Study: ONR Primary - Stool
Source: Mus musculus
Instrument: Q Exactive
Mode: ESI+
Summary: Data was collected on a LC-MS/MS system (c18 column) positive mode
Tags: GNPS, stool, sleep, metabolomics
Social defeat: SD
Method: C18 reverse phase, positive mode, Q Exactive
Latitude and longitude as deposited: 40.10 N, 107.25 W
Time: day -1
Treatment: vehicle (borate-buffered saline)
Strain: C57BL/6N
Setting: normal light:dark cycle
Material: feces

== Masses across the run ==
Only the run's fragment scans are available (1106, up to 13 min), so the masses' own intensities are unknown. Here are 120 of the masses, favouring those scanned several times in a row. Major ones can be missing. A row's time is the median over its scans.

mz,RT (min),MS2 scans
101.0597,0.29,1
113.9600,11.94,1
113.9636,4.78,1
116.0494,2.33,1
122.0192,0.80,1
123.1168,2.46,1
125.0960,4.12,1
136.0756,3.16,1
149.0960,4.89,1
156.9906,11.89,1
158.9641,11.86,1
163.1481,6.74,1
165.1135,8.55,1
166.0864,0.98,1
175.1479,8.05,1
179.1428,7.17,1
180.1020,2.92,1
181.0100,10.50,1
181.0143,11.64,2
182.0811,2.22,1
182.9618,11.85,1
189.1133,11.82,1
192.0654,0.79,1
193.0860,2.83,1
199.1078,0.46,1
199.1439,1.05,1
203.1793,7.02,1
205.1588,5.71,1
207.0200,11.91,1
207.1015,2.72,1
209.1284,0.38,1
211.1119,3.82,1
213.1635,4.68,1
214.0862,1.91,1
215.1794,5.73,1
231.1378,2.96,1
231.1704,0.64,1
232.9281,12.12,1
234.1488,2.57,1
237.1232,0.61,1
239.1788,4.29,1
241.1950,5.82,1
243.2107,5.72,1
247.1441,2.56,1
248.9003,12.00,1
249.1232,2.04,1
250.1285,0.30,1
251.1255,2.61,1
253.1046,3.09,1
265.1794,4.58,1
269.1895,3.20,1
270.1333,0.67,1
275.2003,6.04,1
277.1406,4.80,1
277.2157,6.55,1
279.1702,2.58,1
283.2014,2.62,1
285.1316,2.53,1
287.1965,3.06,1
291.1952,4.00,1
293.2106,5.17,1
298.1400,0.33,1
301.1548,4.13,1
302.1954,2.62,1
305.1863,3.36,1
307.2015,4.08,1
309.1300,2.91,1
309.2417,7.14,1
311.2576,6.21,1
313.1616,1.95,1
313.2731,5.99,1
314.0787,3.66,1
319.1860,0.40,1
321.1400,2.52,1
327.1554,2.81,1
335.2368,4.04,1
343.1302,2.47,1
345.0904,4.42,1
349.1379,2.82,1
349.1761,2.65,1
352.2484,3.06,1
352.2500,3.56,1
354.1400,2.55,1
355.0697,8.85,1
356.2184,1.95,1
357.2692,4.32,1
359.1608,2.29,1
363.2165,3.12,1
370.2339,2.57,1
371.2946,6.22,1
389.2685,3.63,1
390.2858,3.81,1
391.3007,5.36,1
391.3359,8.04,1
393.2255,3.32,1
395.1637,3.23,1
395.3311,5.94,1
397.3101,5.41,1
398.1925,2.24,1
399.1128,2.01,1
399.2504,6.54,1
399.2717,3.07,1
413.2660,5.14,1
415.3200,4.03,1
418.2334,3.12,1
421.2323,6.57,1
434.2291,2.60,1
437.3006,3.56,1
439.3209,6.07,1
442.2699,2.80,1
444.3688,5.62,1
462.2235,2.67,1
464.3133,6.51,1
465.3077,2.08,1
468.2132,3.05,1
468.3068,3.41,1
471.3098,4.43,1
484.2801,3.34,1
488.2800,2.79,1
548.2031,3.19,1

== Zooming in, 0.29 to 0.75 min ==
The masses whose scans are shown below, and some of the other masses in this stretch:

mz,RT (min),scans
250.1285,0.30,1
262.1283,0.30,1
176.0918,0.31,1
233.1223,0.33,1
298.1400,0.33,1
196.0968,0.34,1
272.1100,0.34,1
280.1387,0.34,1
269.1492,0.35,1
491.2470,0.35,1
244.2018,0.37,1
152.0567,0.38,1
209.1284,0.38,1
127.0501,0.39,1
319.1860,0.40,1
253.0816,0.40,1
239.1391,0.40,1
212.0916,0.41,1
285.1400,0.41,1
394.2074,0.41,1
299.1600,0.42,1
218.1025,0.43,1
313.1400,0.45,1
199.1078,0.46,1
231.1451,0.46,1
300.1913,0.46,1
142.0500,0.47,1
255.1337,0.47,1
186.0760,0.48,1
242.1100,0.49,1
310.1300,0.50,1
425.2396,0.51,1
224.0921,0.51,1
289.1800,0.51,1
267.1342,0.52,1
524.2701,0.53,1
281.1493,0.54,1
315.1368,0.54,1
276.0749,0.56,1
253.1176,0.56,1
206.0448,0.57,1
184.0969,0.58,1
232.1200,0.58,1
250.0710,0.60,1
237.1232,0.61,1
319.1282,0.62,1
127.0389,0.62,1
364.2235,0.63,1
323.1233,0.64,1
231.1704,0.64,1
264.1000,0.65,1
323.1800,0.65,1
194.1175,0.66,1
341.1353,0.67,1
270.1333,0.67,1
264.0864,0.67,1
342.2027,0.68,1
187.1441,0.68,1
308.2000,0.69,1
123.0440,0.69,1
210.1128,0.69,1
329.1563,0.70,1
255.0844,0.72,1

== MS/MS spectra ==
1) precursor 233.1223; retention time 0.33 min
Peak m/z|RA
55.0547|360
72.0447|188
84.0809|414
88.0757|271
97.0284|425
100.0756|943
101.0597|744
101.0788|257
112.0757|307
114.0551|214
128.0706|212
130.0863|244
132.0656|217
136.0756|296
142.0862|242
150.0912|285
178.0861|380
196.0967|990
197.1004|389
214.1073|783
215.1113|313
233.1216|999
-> Ion formula C10H18NO5+; adduct and structure open. The selected precursor is its M+1 isotope peak. Confidence 0.96.

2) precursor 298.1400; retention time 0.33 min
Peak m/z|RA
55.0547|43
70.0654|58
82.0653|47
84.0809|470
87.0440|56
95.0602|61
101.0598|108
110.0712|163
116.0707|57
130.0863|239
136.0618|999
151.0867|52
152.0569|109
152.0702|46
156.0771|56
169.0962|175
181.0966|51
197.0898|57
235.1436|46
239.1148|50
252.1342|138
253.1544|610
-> Mass differences fit CH2O2 to 252.1342. Small ions: 136.0618 C5H6N5+, 130.0863 C6H12NO2+, 110.0712 C5H8N3+, 101.0598 C5H9O2+, 84.0809 C5H10N+.

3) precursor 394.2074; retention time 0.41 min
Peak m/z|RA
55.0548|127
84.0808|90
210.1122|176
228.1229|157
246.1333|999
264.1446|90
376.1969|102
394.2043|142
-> Peaks explained: 246.1333 C11H20NO5+, 228.1229 C11H18NO4+, 210.1122 C11H16NO3+. Tentative composition C17H32NO9+. Confidence 0.74.

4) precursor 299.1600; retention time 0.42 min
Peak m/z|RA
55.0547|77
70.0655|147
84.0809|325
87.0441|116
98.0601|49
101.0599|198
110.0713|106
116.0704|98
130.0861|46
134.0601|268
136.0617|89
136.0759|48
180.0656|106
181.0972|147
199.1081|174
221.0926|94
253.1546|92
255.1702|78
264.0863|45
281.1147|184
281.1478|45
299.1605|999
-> Ion C14H23N2O5+, likely [M+H]+ of C14H22N2O5; structure open. Confidence 0.78.

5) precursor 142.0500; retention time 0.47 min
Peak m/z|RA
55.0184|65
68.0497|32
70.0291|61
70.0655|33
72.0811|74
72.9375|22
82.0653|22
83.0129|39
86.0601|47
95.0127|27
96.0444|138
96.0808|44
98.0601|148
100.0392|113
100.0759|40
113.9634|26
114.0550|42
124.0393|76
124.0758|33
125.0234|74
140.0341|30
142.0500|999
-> Ion formula C6H8NO3+; adduct and structure open. Confidence 0.97.

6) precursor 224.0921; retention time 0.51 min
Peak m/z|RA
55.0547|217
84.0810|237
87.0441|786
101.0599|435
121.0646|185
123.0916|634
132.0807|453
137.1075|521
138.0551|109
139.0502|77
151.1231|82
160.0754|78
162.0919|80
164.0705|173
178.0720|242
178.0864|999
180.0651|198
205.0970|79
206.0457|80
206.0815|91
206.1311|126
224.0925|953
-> Assigned ions: 178.0864 C10H12NO2+, 87.0441 C4H7O2+. Tentative composition C11H14NO4+. Confidence 0.59.

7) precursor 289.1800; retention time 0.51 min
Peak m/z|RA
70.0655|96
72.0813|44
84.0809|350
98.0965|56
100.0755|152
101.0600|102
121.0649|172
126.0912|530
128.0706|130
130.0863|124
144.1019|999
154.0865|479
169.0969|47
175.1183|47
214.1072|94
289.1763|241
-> Small ions: 126.0912 C7H12NO+, 121.0649 C8H9O+, 101.0600 C5H9O2+, 100.0755 C5H10NO+, 84.0809 C5H10N+.

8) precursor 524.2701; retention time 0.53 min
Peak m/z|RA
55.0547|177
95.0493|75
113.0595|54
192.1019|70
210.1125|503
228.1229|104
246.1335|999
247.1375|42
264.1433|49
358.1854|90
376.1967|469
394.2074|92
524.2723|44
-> Peaks explained: 376.1967 C17H30NO8+, 246.1335 C11H20NO5+, 210.1125 C11H16NO3+, 55.0547 C4H7+. Tentative composition C23H42NO12+. Confidence 0.51.

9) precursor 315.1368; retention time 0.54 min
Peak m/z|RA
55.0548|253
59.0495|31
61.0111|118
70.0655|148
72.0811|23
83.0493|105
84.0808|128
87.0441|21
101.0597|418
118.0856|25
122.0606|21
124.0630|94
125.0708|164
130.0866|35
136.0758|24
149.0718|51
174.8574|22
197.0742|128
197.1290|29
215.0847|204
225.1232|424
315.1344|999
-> Tentative formulas, best first: C14H23N2O4S+, score 0.50. If right, neutral C14H22N2O4S, [M+H]+. Small ions: 125.0708 C6H9N2O+, 101.0597 C5H9O2+, 84.0808 C5H10N+, 70.0655 C4H8N+, 55.0548 C4H7+.

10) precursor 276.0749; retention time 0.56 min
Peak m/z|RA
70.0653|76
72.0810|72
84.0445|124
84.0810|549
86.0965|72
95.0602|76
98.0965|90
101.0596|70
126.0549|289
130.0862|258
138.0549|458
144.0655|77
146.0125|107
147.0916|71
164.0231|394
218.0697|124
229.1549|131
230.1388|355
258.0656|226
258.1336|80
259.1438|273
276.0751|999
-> Mass differences fit H2O to 258.0656. Small ions: 138.0549 C7H8NO2+, 130.0862 C6H12NO2+, 126.0549 C6H8NO2+, 84.0810 C5H10N+, 84.0445 C4H6NO+.

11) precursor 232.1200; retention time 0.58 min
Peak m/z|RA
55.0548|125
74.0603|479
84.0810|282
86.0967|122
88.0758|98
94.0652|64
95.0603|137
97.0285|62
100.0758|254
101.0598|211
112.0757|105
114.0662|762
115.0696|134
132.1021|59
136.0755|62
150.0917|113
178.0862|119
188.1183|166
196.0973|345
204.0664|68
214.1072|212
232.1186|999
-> Small ions: 114.0662 C4H8N3O+, 101.0598 C5H9O2+, 100.0758 C5H10NO+, 84.0810 C5H10N+, 74.0603 C3H8NO+.

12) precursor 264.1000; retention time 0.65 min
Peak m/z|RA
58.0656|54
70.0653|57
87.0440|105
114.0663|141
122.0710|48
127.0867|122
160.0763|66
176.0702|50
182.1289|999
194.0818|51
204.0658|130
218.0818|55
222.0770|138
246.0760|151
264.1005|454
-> Small ions: 127.0867 C6H11N2O+, 114.0663 C4H8N3O+, 87.0440 C4H7O2+, 70.0653 C4H8N+, 58.0656 C3H8N+.

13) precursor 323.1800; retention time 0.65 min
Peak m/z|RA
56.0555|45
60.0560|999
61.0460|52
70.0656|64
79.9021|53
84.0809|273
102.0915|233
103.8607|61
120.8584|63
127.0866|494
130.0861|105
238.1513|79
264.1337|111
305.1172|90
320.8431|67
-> Small ions: 130.0861 C6H12NO2+, 127.0866 C6H11N2O+, 102.0915 C5H12NO+, 84.0809 C5H10N+, 70.0656 C4H8N+.

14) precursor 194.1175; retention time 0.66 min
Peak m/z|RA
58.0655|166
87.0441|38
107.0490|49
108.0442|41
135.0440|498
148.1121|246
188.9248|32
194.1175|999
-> Tentatively (4-carboxyphenyl)methyl-trimethylazanium, C[N+](C)(C)Cc1ccc(C(=O)O)cc1 (C11H16NO2, [M]+). Confidence 0.54.
Ranked candidates for C11H16NO2 [M]+: 0.54 (4-carboxyphenyl)methyl-trimethylazanium, C[N+](C)(C)Cc1ccc(C(=O)O)cc1 | 0.06 (3-carboxyphenyl)methyl-trimethylazanium, C[N+](C)(C)Cc1cccc(C(=O)O)c1 | 0.40 none of these

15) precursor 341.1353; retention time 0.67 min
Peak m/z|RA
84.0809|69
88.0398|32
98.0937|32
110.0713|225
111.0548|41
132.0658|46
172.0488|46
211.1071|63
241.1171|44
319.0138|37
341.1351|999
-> Tentative formulas, best first: C16H17N6O3+, score 0.36. Small ions: 132.0658 C5H10NO3+, 111.0548 C5H7N2O+, 110.0713 C5H8N3+, 88.0398 C3H6NO2+, 84.0809 C5H10N+.

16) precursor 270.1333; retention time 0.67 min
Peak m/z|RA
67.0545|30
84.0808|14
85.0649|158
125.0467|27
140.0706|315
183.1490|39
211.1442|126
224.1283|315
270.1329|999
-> Tentative composition C13H20NO5+. A better scan would help confirm this. Confidence 0.70.

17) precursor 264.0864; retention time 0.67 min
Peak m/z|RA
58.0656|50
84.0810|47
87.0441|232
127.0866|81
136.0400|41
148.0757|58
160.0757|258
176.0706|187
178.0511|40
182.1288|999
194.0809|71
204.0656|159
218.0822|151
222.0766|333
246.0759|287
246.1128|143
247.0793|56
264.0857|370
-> Tentative composition C13H14NO5+. Another ion of the same compound would help confirm this. Confidence 0.62.

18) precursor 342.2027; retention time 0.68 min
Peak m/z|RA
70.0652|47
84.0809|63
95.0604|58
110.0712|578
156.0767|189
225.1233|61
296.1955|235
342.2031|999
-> Peaks explained: 225.1233 C11H17N2O3+, 156.0767 C6H10N3O2+, 110.0712 C5H8N3+, 95.0604 C5H7N2+, 84.0809 C5H10N+, 70.0652 C4H8N+. Ion C16H28N3O5+, likely [M+H]+ of C16H27N3O5; structure open. Confidence 0.88.
Ranked candidates for C16H27N3O5 [M+H]+: 0.16 O=C(CC(O)CCCCCCCO)NC(Cc1cnc[nH]1)C(=O)O (in silico) | 0.84 none of these

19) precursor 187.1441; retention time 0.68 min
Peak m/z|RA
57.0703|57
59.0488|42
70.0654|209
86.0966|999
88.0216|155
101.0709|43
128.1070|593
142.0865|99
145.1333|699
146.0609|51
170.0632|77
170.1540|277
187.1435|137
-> [M+H]+ of C9H18N2O2: N-(5-acetamidopentyl)acetamide, CC(=O)NCCCCCNC(C)=O. Confidence 0.95.
Ranked candidates for C9H18N2O2 [M+H]+: 0.95 N-(5-acetamidopentyl)acetamide, CC(=O)NCCCCCNC(C)=O | 0.05 none of these

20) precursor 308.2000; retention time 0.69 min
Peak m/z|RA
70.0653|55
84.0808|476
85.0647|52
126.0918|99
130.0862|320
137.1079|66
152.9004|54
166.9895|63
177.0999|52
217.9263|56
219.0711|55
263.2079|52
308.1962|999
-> Small ions: 130.0862 C6H12NO2+, 126.0918 C7H12NO+, 85.0647 C5H9O+, 84.0808 C5H10N+, 70.0653 C4H8N+.

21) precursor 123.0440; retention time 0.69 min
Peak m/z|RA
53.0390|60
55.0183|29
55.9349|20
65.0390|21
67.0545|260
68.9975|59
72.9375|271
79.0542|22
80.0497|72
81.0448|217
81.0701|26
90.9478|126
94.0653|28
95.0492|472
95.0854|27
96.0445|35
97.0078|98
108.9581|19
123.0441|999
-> Assigned product ions: 95.0492 C6H7O+, 67.0545 C5H7+, 53.0390 C4H5+. Ion C7H7O2+, likely [M+H]+ of C7H6O2; structure open. Confidence 0.78.
Ranked candidates: 0.07 3-Hydroxybenzaldehyde, O=Cc1cccc(O)c1 as [M+H]+ | 0.05 2-Hydroxybenzaldehyde, O=Cc1ccccc1O as [M+H]+ | 0.04 4-hydroxybenzaldehyde, O=Cc1ccc(O)cc1 as [M+H]+ | 0.03 3,5-Dihydroxybenzyl alcohol, OCc1cc(O)cc(O)c1 as [M+H-H2O]+ | 0.81 none of these

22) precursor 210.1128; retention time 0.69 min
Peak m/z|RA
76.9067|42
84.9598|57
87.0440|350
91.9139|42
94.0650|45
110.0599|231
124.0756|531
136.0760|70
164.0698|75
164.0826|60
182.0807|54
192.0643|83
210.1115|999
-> Fragments: 124.0756 C7H10NO+, 87.0440 C4H7O2+. Ion C11H16NO3+, likely [M+H]+ of C11H15NO3; structure open. Confidence 0.84.

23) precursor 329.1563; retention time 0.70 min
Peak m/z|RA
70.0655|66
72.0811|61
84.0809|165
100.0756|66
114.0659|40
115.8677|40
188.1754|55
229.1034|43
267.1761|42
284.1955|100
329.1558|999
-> Small ions: 114.0659 C4H8N3O+, 100.0756 C5H10NO+, 84.0809 C5H10N+, 72.0811 C4H10N+, 70.0655 C4H8N+.

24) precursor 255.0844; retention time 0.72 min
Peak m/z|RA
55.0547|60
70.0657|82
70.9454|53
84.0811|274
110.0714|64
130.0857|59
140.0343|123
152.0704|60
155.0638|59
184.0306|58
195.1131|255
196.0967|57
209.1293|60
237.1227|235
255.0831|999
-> Small ions: 152.0704 C8H10NO2+, 110.0714 C5H8N3+, 84.0811 C5H10N+, 70.0657 C4H8N+, 55.0547 C4H7+.

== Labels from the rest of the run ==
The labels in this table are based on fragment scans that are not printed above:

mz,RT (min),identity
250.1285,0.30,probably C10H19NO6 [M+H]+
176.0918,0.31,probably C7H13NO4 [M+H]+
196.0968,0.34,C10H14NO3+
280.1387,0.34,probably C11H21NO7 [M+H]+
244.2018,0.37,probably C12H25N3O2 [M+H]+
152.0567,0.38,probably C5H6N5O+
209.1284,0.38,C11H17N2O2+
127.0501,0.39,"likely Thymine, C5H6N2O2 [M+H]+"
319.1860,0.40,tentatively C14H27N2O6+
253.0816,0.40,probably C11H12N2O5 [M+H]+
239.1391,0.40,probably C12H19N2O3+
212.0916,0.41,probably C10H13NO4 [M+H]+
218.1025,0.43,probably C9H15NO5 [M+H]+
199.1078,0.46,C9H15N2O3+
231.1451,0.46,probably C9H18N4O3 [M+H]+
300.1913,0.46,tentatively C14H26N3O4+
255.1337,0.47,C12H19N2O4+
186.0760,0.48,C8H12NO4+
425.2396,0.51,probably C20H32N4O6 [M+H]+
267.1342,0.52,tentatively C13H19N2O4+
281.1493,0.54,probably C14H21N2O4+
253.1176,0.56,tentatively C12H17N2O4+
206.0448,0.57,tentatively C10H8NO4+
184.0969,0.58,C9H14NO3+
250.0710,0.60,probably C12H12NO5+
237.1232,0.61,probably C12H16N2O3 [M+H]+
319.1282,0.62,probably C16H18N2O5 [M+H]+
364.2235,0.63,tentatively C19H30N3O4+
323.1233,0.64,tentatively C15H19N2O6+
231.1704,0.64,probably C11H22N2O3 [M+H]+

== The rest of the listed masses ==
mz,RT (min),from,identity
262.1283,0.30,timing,probably [M+H-H2O]+ of the molecule that gives 280.1387 (C11H21NO7)
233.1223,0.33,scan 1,perhaps an isotope peak of C10H18NO5+
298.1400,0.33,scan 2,unlabelled
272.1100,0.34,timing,probably [M+Na]+ of the molecule that gives 250.1285 (C10H19NO6)
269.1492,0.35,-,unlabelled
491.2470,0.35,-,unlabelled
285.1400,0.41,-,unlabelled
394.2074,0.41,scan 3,tentatively C17H32NO9+
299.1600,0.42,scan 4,probably C14H22N2O5 [M+H]+
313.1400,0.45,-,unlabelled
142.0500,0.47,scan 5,C6H8NO3+
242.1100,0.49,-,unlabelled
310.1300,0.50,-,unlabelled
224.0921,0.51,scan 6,tentatively C11H14NO4+
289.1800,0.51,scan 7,unlabelled
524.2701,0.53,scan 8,tentatively C23H42NO12+
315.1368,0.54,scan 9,unlabelled
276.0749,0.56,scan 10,unlabelled
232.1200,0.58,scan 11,unlabelled
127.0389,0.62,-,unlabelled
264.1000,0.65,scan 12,unlabelled
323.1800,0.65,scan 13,unlabelled
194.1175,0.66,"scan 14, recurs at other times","tentatively (4-carboxyphenyl)methyl-trimethylazanium, C11H16NO2 [M]+, usually a lab contaminant (perhaps background, or a peak's tail)"
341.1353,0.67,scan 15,unlabelled
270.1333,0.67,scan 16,tentatively C13H20NO5+
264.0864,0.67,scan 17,tentatively C13H14NO5+
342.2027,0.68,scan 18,probably C16H27N3O5 [M+H]+
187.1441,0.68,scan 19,"N-(5-acetamidopentyl)acetamide, C9H18N2O2 [M+H]+"
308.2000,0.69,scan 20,unlabelled
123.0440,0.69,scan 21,probably C7H6O2 [M+H]+
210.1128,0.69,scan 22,probably C11H15NO3 [M+H]+
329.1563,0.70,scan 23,unlabelled
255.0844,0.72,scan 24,unlabelled

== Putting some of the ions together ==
- At 0.30 min, 2 masses probably come from one molecule, C10H19NO6: 250.1285 [M+H]+ and 272.1100 [M+Na]+.
- At 0.34 min, 2 masses probably come from one molecule, C11H21NO7: 280.1387 [M+H]+ and 262.1283 [M+H-H2O]+.